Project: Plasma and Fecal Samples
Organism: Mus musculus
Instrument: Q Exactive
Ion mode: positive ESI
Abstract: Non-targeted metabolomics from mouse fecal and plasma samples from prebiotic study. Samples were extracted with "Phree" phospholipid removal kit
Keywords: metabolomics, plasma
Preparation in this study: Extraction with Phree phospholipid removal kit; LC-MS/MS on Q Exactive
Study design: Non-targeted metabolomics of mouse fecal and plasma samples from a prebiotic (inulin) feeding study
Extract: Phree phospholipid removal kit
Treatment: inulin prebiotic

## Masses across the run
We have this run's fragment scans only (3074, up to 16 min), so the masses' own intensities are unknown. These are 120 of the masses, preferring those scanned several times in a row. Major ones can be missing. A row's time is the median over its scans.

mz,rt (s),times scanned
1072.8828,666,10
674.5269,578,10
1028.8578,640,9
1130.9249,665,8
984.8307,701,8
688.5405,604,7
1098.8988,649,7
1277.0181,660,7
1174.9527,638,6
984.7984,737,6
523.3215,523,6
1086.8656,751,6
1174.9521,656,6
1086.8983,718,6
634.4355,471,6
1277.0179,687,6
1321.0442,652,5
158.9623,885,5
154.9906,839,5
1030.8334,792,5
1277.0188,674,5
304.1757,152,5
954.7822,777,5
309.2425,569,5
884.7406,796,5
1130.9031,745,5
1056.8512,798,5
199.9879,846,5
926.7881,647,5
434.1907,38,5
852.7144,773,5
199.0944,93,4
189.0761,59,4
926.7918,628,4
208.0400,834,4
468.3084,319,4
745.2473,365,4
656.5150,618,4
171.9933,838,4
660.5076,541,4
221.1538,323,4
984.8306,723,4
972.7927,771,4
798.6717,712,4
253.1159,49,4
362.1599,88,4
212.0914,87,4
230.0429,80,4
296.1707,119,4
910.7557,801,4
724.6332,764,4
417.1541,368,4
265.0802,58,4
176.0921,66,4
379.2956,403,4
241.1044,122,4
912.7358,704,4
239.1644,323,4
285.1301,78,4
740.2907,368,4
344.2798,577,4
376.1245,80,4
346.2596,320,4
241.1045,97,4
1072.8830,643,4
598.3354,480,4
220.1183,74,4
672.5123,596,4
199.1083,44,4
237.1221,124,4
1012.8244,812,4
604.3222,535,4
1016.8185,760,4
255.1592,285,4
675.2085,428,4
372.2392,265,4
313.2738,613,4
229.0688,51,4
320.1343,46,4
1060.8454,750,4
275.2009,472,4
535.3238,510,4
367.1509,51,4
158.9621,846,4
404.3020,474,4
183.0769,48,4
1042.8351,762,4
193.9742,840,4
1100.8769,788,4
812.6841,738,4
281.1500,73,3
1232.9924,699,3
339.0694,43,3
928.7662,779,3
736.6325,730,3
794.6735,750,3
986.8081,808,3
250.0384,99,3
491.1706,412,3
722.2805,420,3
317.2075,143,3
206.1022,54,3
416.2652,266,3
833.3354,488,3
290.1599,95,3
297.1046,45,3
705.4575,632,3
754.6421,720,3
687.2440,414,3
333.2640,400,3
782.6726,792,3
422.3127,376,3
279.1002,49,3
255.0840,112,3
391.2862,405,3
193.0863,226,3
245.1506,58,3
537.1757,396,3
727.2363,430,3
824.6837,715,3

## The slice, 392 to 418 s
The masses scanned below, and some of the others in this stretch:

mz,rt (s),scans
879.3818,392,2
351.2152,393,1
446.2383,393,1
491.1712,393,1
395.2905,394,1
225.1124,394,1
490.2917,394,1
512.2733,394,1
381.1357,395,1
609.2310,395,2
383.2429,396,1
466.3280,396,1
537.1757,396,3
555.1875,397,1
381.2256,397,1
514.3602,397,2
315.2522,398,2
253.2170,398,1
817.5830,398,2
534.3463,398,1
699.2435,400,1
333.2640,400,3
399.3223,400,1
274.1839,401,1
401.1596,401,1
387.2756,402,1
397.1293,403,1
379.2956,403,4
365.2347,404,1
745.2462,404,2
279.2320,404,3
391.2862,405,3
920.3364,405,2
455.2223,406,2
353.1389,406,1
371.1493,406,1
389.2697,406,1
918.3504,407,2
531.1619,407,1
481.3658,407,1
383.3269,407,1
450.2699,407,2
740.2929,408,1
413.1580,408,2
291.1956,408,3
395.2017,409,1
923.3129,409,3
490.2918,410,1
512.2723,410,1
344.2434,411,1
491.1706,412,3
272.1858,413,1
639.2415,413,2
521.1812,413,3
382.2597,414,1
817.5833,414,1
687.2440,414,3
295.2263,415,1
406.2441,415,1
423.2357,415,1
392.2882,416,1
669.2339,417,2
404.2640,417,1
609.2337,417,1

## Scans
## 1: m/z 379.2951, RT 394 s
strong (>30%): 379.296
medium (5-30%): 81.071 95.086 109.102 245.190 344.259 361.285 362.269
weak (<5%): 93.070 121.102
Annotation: The ion is C22H39N2O3+. A better scan would help confirm this. Estimated probability 0.92.
Peaks:
m/z 81.071 C6H9+
m/z 93.070 C7H9+
m/z 95.086 C7H11+
m/z 109.102 C8H13+
m/z 121.102 C9H13+
m/z 245.190 C17H25O+
m/z 344.259 C22H34NO2+
m/z 361.285 C22H37N2O2+
m/z 362.269 C22H36NO3+
m/z 379.296 C22H39N2O3+ precursor

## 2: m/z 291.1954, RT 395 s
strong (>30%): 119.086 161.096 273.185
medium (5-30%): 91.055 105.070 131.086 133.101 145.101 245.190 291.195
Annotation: Level 3: related to the [M+H-H2O]+ ion of Prostaglandin A1, CCCCCC(O)C=CC1C=CC(=O)C1CCCCCCC(=O)O, with -C2H4 (-28.0313 Da). Ion formula C18H27O3+. The scaffold is a hypothesis.
Peaks:
m/z 91.055 C7H7+
m/z 105.070 C8H9+
m/z 119.086 C9H11+
m/z 131.086 C10H11+
m/z 133.101 C10H13+
m/z 145.101 C11H13+
m/z 161.096 C11H13O+
m/z 245.190 C17H25O+
m/z 273.185 C18H25O2+
m/z 291.195 C18H27O3+ precursor

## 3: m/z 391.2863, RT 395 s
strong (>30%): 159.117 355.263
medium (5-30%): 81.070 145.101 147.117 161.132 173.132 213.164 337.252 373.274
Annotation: Ion C24H39O4+, likely [M+H]+ of C24H38O4; structure open. Estimated probability 0.80. Likely class: Steroids and steroid derivatives.
Peaks:
m/z 81.070 C6H9+
m/z 145.101 C11H13+
m/z 147.117 C11H15+
m/z 159.117 C12H15+
m/z 161.132 C12H17+
m/z 173.132 C13H17+
m/z 213.164 C16H21+
m/z 337.252 C24H33O+
m/z 355.263 C24H35O2+
m/z 373.274 C24H37O3+
Structure candidates for C24H38O4 [M+H]+, most likely first:
CC(CCC(=O)O)C1CCC2C3CC(=O)C4CC(O)CCC4(C)C3CCC12C, p=0.09
3beta,7beta-Dihydroxychol-5-en-24-oic Acid, CC(CCC(=O)O)C1CCC2C3C(O)C=C4CC(O)CCC4(C)C3CCC12C, p=0.05
other, p=0.86

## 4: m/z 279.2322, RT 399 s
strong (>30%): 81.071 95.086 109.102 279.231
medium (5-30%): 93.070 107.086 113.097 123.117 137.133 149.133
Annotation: Level 3: C18H30O2 | [M+H]+ | FA 18:3 or isomer. Belongs to fatty acid.
Peaks:
m/z 81.071 C6H9+
m/z 93.070 C7H9+
m/z 95.086 C7H11+
m/z 107.086 C8H11+
m/z 109.102 C8H13+
m/z 123.117 C9H15+
m/z 137.133 C10H17+
m/z 149.133 C11H17+
m/z 279.231 C18H31O2+ precursor

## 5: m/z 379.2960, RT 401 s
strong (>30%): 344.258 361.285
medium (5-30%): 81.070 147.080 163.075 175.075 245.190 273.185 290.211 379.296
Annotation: The ion is C22H39N2O3+. Estimated probability 0.99.
Peaks:
m/z 81.070 C6H9+
m/z 147.080 C10H11O+
m/z 163.075 C10H11O2+
m/z 175.075 C11H11O2+
m/z 245.190 C17H25O+
m/z 290.211 C18H28NO2+
m/z 344.258 C22H34NO2+
m/z 361.285 C22H37N2O2+
m/z 379.296 C22H39N2O3+ precursor

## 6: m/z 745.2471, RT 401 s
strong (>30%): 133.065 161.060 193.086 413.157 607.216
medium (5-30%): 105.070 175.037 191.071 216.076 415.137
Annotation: Tentative formulas, best first: C38H42NaO14+ 0.18. By mass alone: 105.070 C8H9+.

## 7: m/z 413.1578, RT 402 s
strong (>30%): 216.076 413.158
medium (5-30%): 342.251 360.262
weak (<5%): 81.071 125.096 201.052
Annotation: Ion C21H26NaO7+, likely [M+Na]+ of C21H26O7; structure open. Estimated probability 0.94.
Peaks:
m/z 81.071 C6H9+
m/z 125.096 C8H13O+
m/z 201.052 C10H10NaO3+
m/z 216.076 C11H13NaO3+•
m/z 413.158 C21H26NaO7+ precursor
Structure candidates for C21H26O7 [M+Na]+, most likely first:
C=CCc1cc(OC)c(OC(CO)C(O)c2ccc(O)c(OC)c2)c(OC)c1 (in silico), p=0.07
CC=Cc1cc(OC)c(OCC(O)c2cc(OC)c(O)c(OC)c2)c(OC)c1, p=0.03
other, p=0.90

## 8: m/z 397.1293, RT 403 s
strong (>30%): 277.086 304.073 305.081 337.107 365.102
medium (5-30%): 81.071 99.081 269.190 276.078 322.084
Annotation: Tentative formulas, best first: C22H21O7+ 0.73. If C22H21O7+: assigned product ions: 365.102 C21H17O6+, 337.107 C20H17O5+, 305.081 C19H13O4+, 277.086 C18H13O3+, 99.081 C6H11O+, 81.071 C6H9+. Losses from the precursor: CH4O to 365.102.

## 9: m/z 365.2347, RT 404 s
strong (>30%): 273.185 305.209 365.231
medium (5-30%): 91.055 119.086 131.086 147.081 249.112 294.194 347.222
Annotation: By mass alone: 131.086 C10H11+, 119.086 C9H11+, 91.055 C7H7+. Commonly read as 91.055 (benzyl or tropylium), though other structures fit.

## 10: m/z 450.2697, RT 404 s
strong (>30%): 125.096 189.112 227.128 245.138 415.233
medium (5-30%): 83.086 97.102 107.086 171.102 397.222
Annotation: Tentative composition C21H40NO9+.
Peaks:
m/z 83.086 C6H11+
m/z 97.102 C7H13+
m/z 107.086 C8H11+
m/z 125.096 C8H13O+
m/z 171.102 C9H15O3+
m/z 189.112 C9H17O4+
m/z 227.128 C12H19O4+
m/z 245.138 C12H21O5+
m/z 397.222 C21H33O7+
m/z 415.233 C21H35O8+

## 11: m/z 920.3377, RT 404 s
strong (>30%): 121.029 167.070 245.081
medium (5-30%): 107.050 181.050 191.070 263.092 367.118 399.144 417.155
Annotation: Ion C47H54NO18+, likely [M+NH4]+ of C47H50O18; structure open. Estimated probability 0.77.
Peaks:
m/z 107.050 C7H7O+
m/z 121.029 C7H5O2+
m/z 167.070 C9H11O3+
m/z 181.050 C9H9O4+
m/z 191.070 C11H11O3+
m/z 245.081 C14H13O4+
m/z 263.092 C14H15O5+
m/z 367.118 C21H19O6+
m/z 399.144 C22H23O7+
m/z 417.155 C22H25O8+

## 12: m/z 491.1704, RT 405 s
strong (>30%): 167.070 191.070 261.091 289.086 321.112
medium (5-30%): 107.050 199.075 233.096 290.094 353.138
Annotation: Ion C28H27O8+, likely [M+H]+ of C28H26O8; structure open. Estimated probability 0.73. Likely class: 2-arylbenzofuran flavonoids.
Peaks:
m/z 107.050 C7H7O+
m/z 167.070 C9H11O3+
m/z 191.070 C11H11O3+
m/z 199.075 C13H11O2+
m/z 233.096 C17H13O+
m/z 261.091 C18H13O2+
m/z 289.086 C19H13O3+
m/z 290.094 C19H14O3+•
m/z 321.112 C20H17O4+
m/z 353.138 C21H21O5+

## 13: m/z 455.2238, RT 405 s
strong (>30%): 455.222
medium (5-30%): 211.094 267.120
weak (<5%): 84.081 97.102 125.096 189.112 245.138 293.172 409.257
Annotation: Losses from the precursor: C6H10O5 to 293.172. By mass alone: 125.096 C8H13O+, 97.102 C7H13+, 84.081 C5H10N+.

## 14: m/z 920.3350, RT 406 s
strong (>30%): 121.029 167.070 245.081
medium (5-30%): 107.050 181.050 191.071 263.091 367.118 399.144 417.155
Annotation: Ion C47H54NO18+, likely [M+NH4]+ of C47H50O18; structure open. Estimated probability 0.77.
Peaks:
m/z 107.050 C7H7O+
m/z 121.029 C7H5O2+
m/z 167.070 C9H11O3+
m/z 181.050 C9H9O4+
m/z 191.071 C11H11O3+
m/z 245.081 C14H13O4+
m/z 263.091 C14H15O5+
m/z 367.118 C21H19O6+
m/z 399.144 C22H23O7+
m/z 417.155 C22H25O8+

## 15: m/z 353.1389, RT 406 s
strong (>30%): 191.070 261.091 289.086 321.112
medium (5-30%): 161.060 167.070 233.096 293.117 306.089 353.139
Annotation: The ion is C21H21O5+. Estimated probability 1.00.
Peaks:
m/z 161.060 C10H9O2+
m/z 167.070 C9H11O3+
m/z 191.070 C11H11O3+
m/z 233.096 C17H13O+
m/z 261.091 C18H13O2+
m/z 289.086 C19H13O3+
m/z 293.117 C19H17O3+
m/z 306.089 C19H14O4+•
m/z 321.112 C20H17O4+
m/z 353.139 C21H21O5+ precursor

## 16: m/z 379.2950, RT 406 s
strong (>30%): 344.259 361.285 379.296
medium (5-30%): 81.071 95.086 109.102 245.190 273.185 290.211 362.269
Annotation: The ion is C22H39N2O3+. Estimated probability 0.99.
Peaks:
m/z 81.071 C6H9+
m/z 95.086 C7H11+
m/z 109.102 C8H13+
m/z 245.190 C17H25O+
m/z 290.211 C18H28NO2+
m/z 344.259 C22H34NO2+
m/z 361.285 C22H37N2O2+
m/z 362.269 C22H36NO3+
m/z 379.296 C22H39N2O3+ precursor

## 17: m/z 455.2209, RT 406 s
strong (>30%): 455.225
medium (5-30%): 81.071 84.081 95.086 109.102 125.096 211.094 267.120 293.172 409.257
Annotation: By mass alone: 125.096 C8H13O+, 109.102 C8H13+, 95.086 C7H11+, 84.081 C5H10N+, 81.071 C6H9+. Commonly read as 84.081 (lysine or pipecolate immonium), though other structures fit.

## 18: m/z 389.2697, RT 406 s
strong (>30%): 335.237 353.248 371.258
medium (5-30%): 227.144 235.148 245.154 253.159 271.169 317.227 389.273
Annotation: The ion is C24H37O4+. Estimated probability 1.00. Likely class: Steroids and steroid derivatives.
Peaks:
m/z 227.144 C16H19O+
m/z 245.154 C16H21O2+
m/z 271.169 C18H23O2+
m/z 317.227 C24H29+
m/z 335.237 C24H31O+
m/z 353.248 C24H33O2+
m/z 371.258 C24H35O3+
m/z 389.273 C24H37O4+ precursor

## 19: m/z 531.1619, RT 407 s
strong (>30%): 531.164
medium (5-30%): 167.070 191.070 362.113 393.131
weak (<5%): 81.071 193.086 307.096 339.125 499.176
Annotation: By mass alone: 81.071 C6H9+.

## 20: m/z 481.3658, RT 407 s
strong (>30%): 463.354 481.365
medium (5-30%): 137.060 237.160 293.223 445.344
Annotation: Tentative composition C27H49N2O5+. Estimated probability 0.59.
Peaks:
m/z 137.060 C8H9O2+
m/z 237.160 C13H21N2O2+
m/z 293.223 C17H29N2O2+
m/z 445.344 C27H45N2O3+
m/z 463.354 C27H47N2O4+
m/z 481.365 C27H49N2O5+ precursor

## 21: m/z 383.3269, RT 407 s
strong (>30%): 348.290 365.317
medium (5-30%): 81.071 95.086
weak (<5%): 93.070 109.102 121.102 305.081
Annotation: Ion C22H43N2O3+, likely [M+H]+ of C22H42N2O3; structure open. Estimated probability 0.94.
Peaks:
m/z 81.071 C6H9+
m/z 93.070 C7H9+
m/z 95.086 C7H11+
m/z 109.102 C8H13+
m/z 121.102 C9H13+
m/z 348.290 C22H38NO2+
m/z 365.317 C22H41N2O2+

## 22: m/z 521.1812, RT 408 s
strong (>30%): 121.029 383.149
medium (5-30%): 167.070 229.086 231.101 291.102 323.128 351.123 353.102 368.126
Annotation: Ion C29H29O9+, likely [M+H]+ of C29H28O9; structure open. Estimated probability 0.71.
Peaks:
m/z 121.029 C7H5O2+
m/z 167.070 C9H11O3+
m/z 229.086 C14H13O3+
m/z 231.101 C14H15O3+
m/z 291.102 C19H15O3+
m/z 323.128 C20H19O4+
m/z 351.123 C21H19O5+
m/z 353.102 C20H17O6+
m/z 368.126 C21H20O6+•
m/z 383.149 C22H23O6+

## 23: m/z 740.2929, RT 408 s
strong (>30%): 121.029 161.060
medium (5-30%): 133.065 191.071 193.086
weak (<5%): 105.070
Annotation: Tentative formulas, best first: C38H46NO14+ 0.46.

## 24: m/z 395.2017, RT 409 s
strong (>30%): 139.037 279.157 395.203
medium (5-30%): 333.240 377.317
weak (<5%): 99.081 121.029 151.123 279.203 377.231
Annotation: By mass alone: 151.123 C9H15N2+, 99.081 C6H11O+.

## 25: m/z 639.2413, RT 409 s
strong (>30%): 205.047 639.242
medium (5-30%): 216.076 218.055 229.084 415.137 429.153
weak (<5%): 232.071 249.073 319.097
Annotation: Ion C32H40NaO12+, likely [M+Na]+ of C32H40O12; structure open. Estimated probability 0.96.
Peaks:
m/z 205.047 C9H10NaO4+
m/z 216.076 C11H13NaO3+•
m/z 218.055 C10H11NaO4+•
m/z 229.084 C12H14NaO3+
m/z 249.073 C11H14NaO5+
m/z 319.097 C20H15O4+
m/z 415.137 C20H24NaO8+
m/z 429.153 C21H26NaO8+
m/z 639.242 C32H40NaO12+ precursor

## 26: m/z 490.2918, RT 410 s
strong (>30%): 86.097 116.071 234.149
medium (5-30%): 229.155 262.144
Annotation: Ion C26H40N3O6+, likely [M+H]+ of C26H39N3O6; structure open. Estimated probability 0.86. Likely class: Carboxylic acids and derivatives.
Peaks:
m/z 86.097 C5H12N+
m/z 116.071 C5H10NO2+
m/z 229.155 C11H21N2O3+
m/z 234.149 C14H20NO2+
m/z 262.144 C15H20NO3+

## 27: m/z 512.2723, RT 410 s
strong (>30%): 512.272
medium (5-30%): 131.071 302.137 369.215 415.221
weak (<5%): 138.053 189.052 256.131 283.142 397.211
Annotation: Elutes with scan 26, and together they fit one molecule, C26H39N3O6, as [M+H]+ there and [M+Na]+ here. So this ion is probably C26H39N3NaO6+.
Peaks:
m/z 131.071 C6H11O3+
m/z 138.053 C5H9NNaO2+
m/z 189.052 C9H10NaO3+
m/z 283.142 C15H20N2NaO2+
m/z 369.215 C20H30N2NaO3+
m/z 397.211 C21H30N2NaO4+
m/z 415.221 C21H32N2NaO5+
m/z 512.272 C26H39N3NaO6+ precursor

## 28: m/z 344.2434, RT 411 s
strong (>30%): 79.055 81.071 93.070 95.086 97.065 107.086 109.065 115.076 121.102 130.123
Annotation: The ion is C18H34NO5+. Estimated probability 0.99.
Peaks:
m/z 79.055 C6H7+
m/z 81.071 C6H9+
m/z 93.070 C7H9+
m/z 95.086 C7H11+
m/z 97.065 C6H9O+
m/z 107.086 C8H11+
m/z 109.065 C7H9O+
m/z 115.076 C6H11O2+
m/z 121.102 C9H13+

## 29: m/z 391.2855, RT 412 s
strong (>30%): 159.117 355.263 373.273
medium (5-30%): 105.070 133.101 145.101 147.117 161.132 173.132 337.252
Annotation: The ion is C24H39O4+. Estimated probability 1.00. Likely class: Steroids and steroid derivatives.
Peaks:
m/z 105.070 C8H9+
m/z 133.101 C10H13+
m/z 145.101 C11H13+
m/z 147.117 C11H15+
m/z 159.117 C12H15+
m/z 161.132 C12H17+
m/z 173.132 C13H17+
m/z 337.252 C24H33O+
m/z 355.263 C24H35O2+
m/z 373.273 C24H37O3+

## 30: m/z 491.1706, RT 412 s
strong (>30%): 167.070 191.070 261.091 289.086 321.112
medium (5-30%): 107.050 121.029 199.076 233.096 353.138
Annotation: Ion C28H27O8+, likely [M+H]+ of C28H26O8; structure open. Estimated probability 0.73. Likely class: 2-arylbenzofuran flavonoids.
Peaks:
m/z 107.050 C7H7O+
m/z 121.029 C7H5O2+
m/z 167.070 C9H11O3+
m/z 191.070 C11H11O3+
m/z 199.076 C13H11O2+
m/z 233.096 C17H13O+
m/z 261.091 C18H13O2+
m/z 289.086 C19H13O3+
m/z 321.112 C20H17O4+
m/z 353.138 C21H21O5+

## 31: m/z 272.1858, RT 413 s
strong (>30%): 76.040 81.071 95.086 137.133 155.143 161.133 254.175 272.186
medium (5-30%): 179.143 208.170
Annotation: A weak lead: FA 12:1;O amide of glycine, C14H25NO4, [M+H]+. Estimated probability 0.63.
Peaks:
m/z 76.040 C2H6NO2+
m/z 81.071 C6H9+
m/z 95.086 C7H11+
m/z 137.133 C10H17+
m/z 155.143 C10H19O+
m/z 161.133 C12H17+
m/z 179.143 C12H19O+
m/z 208.170 C13H22NO+
m/z 254.175 C14H24NO3+
m/z 272.186 C14H26NO4+ precursor

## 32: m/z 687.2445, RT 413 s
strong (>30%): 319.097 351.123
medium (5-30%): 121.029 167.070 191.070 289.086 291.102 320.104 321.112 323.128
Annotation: Tentative formulas, best first: C38H39O12+ 0.65; C26H43N2O19+ 0.09. Top candidate: [M+H]+ of C38H38O12. If C38H39O12+: assigned product ions: 351.123 C21H19O5+, 323.128 C20H19O4+, 321.112 C20H17O4+, 319.097 C20H15O4+, 291.102 C19H15O3+, 289.086 C19H13O3+, 191.070 C11H11O3+, 167.070 C9H11O3+, 121.029 C7H5O2+.

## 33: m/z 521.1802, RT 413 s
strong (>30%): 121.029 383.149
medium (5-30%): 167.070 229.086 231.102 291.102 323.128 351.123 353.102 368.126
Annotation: Ion C29H29O9+, likely [M+H]+ of C29H28O9; structure open. Estimated probability 0.70.
Peaks:
m/z 121.029 C7H5O2+
m/z 167.070 C9H11O3+
m/z 229.086 C14H13O3+
m/z 231.102 C14H15O3+
m/z 291.102 C19H15O3+
m/z 323.128 C20H19O4+
m/z 351.123 C21H19O5+
m/z 353.102 C20H17O6+
m/z 368.126 C21H20O6+•
m/z 383.149 C22H23O6+

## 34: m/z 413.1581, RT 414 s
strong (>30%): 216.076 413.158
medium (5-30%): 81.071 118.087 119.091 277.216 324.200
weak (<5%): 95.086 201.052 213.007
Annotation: Ion C21H26NaO7+, likely [M+Na]+ of C21H26O7; structure open. Estimated probability 0.78.
Peaks:
m/z 81.071 C6H9+
m/z 95.086 C7H11+
m/z 201.052 C10H10NaO3+
m/z 216.076 C11H13NaO3+•
m/z 413.158 C21H26NaO7+ precursor
Structure candidates for C21H26O7 [M+Na]+, most likely first:
C=CCc1cc(OC)c(OC(C)C(O)c2cc(O)c(O)c(OC)c2)c(OC)c1 (in silico), p=0.05
C=CCc1cc(OC)c(OC(C)C(O)c2cc(OC)c(O)cc2O)c(OC)c1 (in silico), p=0.04
C=CCc1cc(OC)c(OC(CO)C(O)c2ccc(O)c(OC)c2)c(OC)c1 (in silico), p=0.03
other, p=0.88

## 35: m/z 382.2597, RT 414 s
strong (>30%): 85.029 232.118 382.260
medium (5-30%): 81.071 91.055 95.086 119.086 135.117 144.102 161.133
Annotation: acylcarnitine; CAR 14:3;O; C21H35NO5; [M+H]+. Only the carbons, unsaturation and extra oxygens of the chain are known.
Peaks:
m/z 81.071 C6H9+
m/z 85.029 C4H5O2+
m/z 91.055 C7H7+
m/z 95.086 C7H11+
m/z 119.086 C9H11+
m/z 135.117 C10H15+
m/z 144.102 C7H14NO2+
m/z 161.133 C12H17+
m/z 232.118 C10H18NO5+
m/z 382.260 C21H36NO5+ precursor

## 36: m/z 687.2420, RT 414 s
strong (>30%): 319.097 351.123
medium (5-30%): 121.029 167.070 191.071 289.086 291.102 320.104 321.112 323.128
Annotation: Tentative formulas, best first: C38H39O12+ 0.16; C36H40NaO12+ 0.10.

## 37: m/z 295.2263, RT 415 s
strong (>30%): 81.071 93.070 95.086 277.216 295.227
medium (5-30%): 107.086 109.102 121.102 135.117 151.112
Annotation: The ion is C18H31O3+. Estimated probability 1.00.
Peaks:
m/z 81.071 C6H9+
m/z 93.070 C7H9+
m/z 95.086 C7H11+
m/z 107.086 C8H11+
m/z 109.102 C8H13+
m/z 121.102 C9H13+
m/z 135.117 C10H15+
m/z 151.112 C10H15O+
m/z 277.216 C18H29O2+
m/z 295.227 C18H31O3+ precursor

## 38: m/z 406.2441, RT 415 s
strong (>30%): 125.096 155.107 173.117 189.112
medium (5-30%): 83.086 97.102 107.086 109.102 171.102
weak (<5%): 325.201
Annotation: Ion C19H36NO8+, likely [M+NH4]+ of C19H32O8; structure open. Estimated probability 0.96. Likely class: Fatty Acyls.
Peaks:
m/z 83.086 C6H11+
m/z 97.102 C7H13+
m/z 107.086 C8H11+
m/z 109.102 C8H13+
m/z 125.096 C8H13O+
m/z 155.107 C9H15O2+
m/z 171.102 C9H15O3+
m/z 173.117 C9H17O3+
m/z 189.112 C9H17O4+
m/z 325.201 C18H29O5+
Structure candidates for C19H32O8 [M+NH4]+, most likely first:
9-(8-carboxyoctanoyloxymethoxy)-9-oxononanoic acid, O=C(O)CCCCCCCC(=O)OCOC(=O)CCCCCCCC(=O)O, p=0.20
O=C(O)CCCCCCCC(=O)OC(CCCCCCCC(=O)O)C(=O)O (in silico), p=0.03
other, p=0.77

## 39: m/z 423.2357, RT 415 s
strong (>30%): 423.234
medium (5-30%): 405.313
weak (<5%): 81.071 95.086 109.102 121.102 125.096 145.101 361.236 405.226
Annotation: Losses from the precursor: H2O to 405.226. By mass alone: 145.101 C11H13+, 121.102 C9H13+, 109.102 C8H13+, 95.086 C7H11+, 81.071 C6H9+.

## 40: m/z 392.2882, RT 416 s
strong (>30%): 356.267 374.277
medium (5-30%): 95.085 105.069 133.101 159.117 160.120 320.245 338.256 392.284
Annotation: The ion is C24H39O4+. The selected precursor is its M+1 isotope peak.

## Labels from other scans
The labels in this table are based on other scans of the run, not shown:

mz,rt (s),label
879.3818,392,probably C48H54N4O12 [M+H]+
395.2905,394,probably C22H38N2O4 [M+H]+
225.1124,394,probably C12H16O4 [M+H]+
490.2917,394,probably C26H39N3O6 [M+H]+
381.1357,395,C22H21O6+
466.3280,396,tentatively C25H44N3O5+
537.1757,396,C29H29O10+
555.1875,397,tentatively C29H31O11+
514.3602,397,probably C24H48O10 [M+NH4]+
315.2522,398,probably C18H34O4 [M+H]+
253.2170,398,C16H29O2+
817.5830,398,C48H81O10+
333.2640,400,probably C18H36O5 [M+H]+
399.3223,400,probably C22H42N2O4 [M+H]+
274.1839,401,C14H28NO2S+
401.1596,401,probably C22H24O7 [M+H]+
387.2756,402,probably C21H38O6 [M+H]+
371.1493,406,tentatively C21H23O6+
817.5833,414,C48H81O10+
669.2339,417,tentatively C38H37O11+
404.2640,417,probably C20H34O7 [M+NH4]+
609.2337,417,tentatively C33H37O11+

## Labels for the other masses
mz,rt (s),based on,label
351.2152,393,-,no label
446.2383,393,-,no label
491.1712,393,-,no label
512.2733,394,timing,probably [M+Na]+ of the molecule that gives 490.2917 (C26H39N3O6)
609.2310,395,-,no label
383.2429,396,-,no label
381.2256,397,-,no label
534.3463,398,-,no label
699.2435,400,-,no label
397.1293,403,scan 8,no label
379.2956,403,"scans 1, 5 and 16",probably C22H39N2O3+
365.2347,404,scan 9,no label
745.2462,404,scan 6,no label
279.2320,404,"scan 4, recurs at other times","tentatively FA 18:3 or an isomer, C18H30O2 [M+H]+ (perhaps background, or a peak's tail)"
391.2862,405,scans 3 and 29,probably C24H38O4 [M+H]+
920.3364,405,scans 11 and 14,probably C47H50O18 [M+NH4]+
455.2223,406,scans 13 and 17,no label
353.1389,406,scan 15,C21H21O5+
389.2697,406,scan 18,C24H37O4+
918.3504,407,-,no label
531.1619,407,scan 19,no label
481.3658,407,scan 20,tentatively C27H49N2O5+
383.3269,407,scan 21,probably C22H42N2O3 [M+H]+
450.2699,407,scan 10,tentatively C21H40NO9+
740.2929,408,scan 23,no label
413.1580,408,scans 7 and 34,probably C21H26O7 [M+Na]+
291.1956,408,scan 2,C18H27O3+
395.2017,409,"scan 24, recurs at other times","no label (perhaps background, or a peak's tail)"
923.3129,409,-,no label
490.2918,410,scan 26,probably C26H39N3O6 [M+H]+
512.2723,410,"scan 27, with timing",probably [M+Na]+ of the molecule that gives 490.2918 (C26H39N3O6)
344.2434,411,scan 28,C18H34NO5+
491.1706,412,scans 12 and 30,probably C28H26O8 [M+H]+
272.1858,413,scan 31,"tentatively FA 12:1;O amide of glycine, C14H25NO4 [M+H]+"
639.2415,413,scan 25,probably C32H40O12 [M+Na]+
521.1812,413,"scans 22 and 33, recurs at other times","probably C29H28O9 [M+H]+ (perhaps background, or a peak's tail)"
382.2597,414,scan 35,"CAR 14:3;O, C21H35NO5 [M+H]+"
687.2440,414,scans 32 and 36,no label
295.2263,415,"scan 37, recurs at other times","C18H31O3+ (perhaps background, or a peak's tail)"
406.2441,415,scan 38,probably C19H32O8 [M+NH4]+
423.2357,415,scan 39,no label
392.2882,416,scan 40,perhaps an isotope peak of C24H39O4+

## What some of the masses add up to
- At 394 s, 2 masses probably come from one molecule, C26H39N3O6: 490.2917 [M+H]+ and 512.2733 [M+Na]+.
- At 410 s, 2 masses probably come from one molecule, C26H39N3O6: 490.2918 [M+H]+ and 512.2723 [M+Na]+.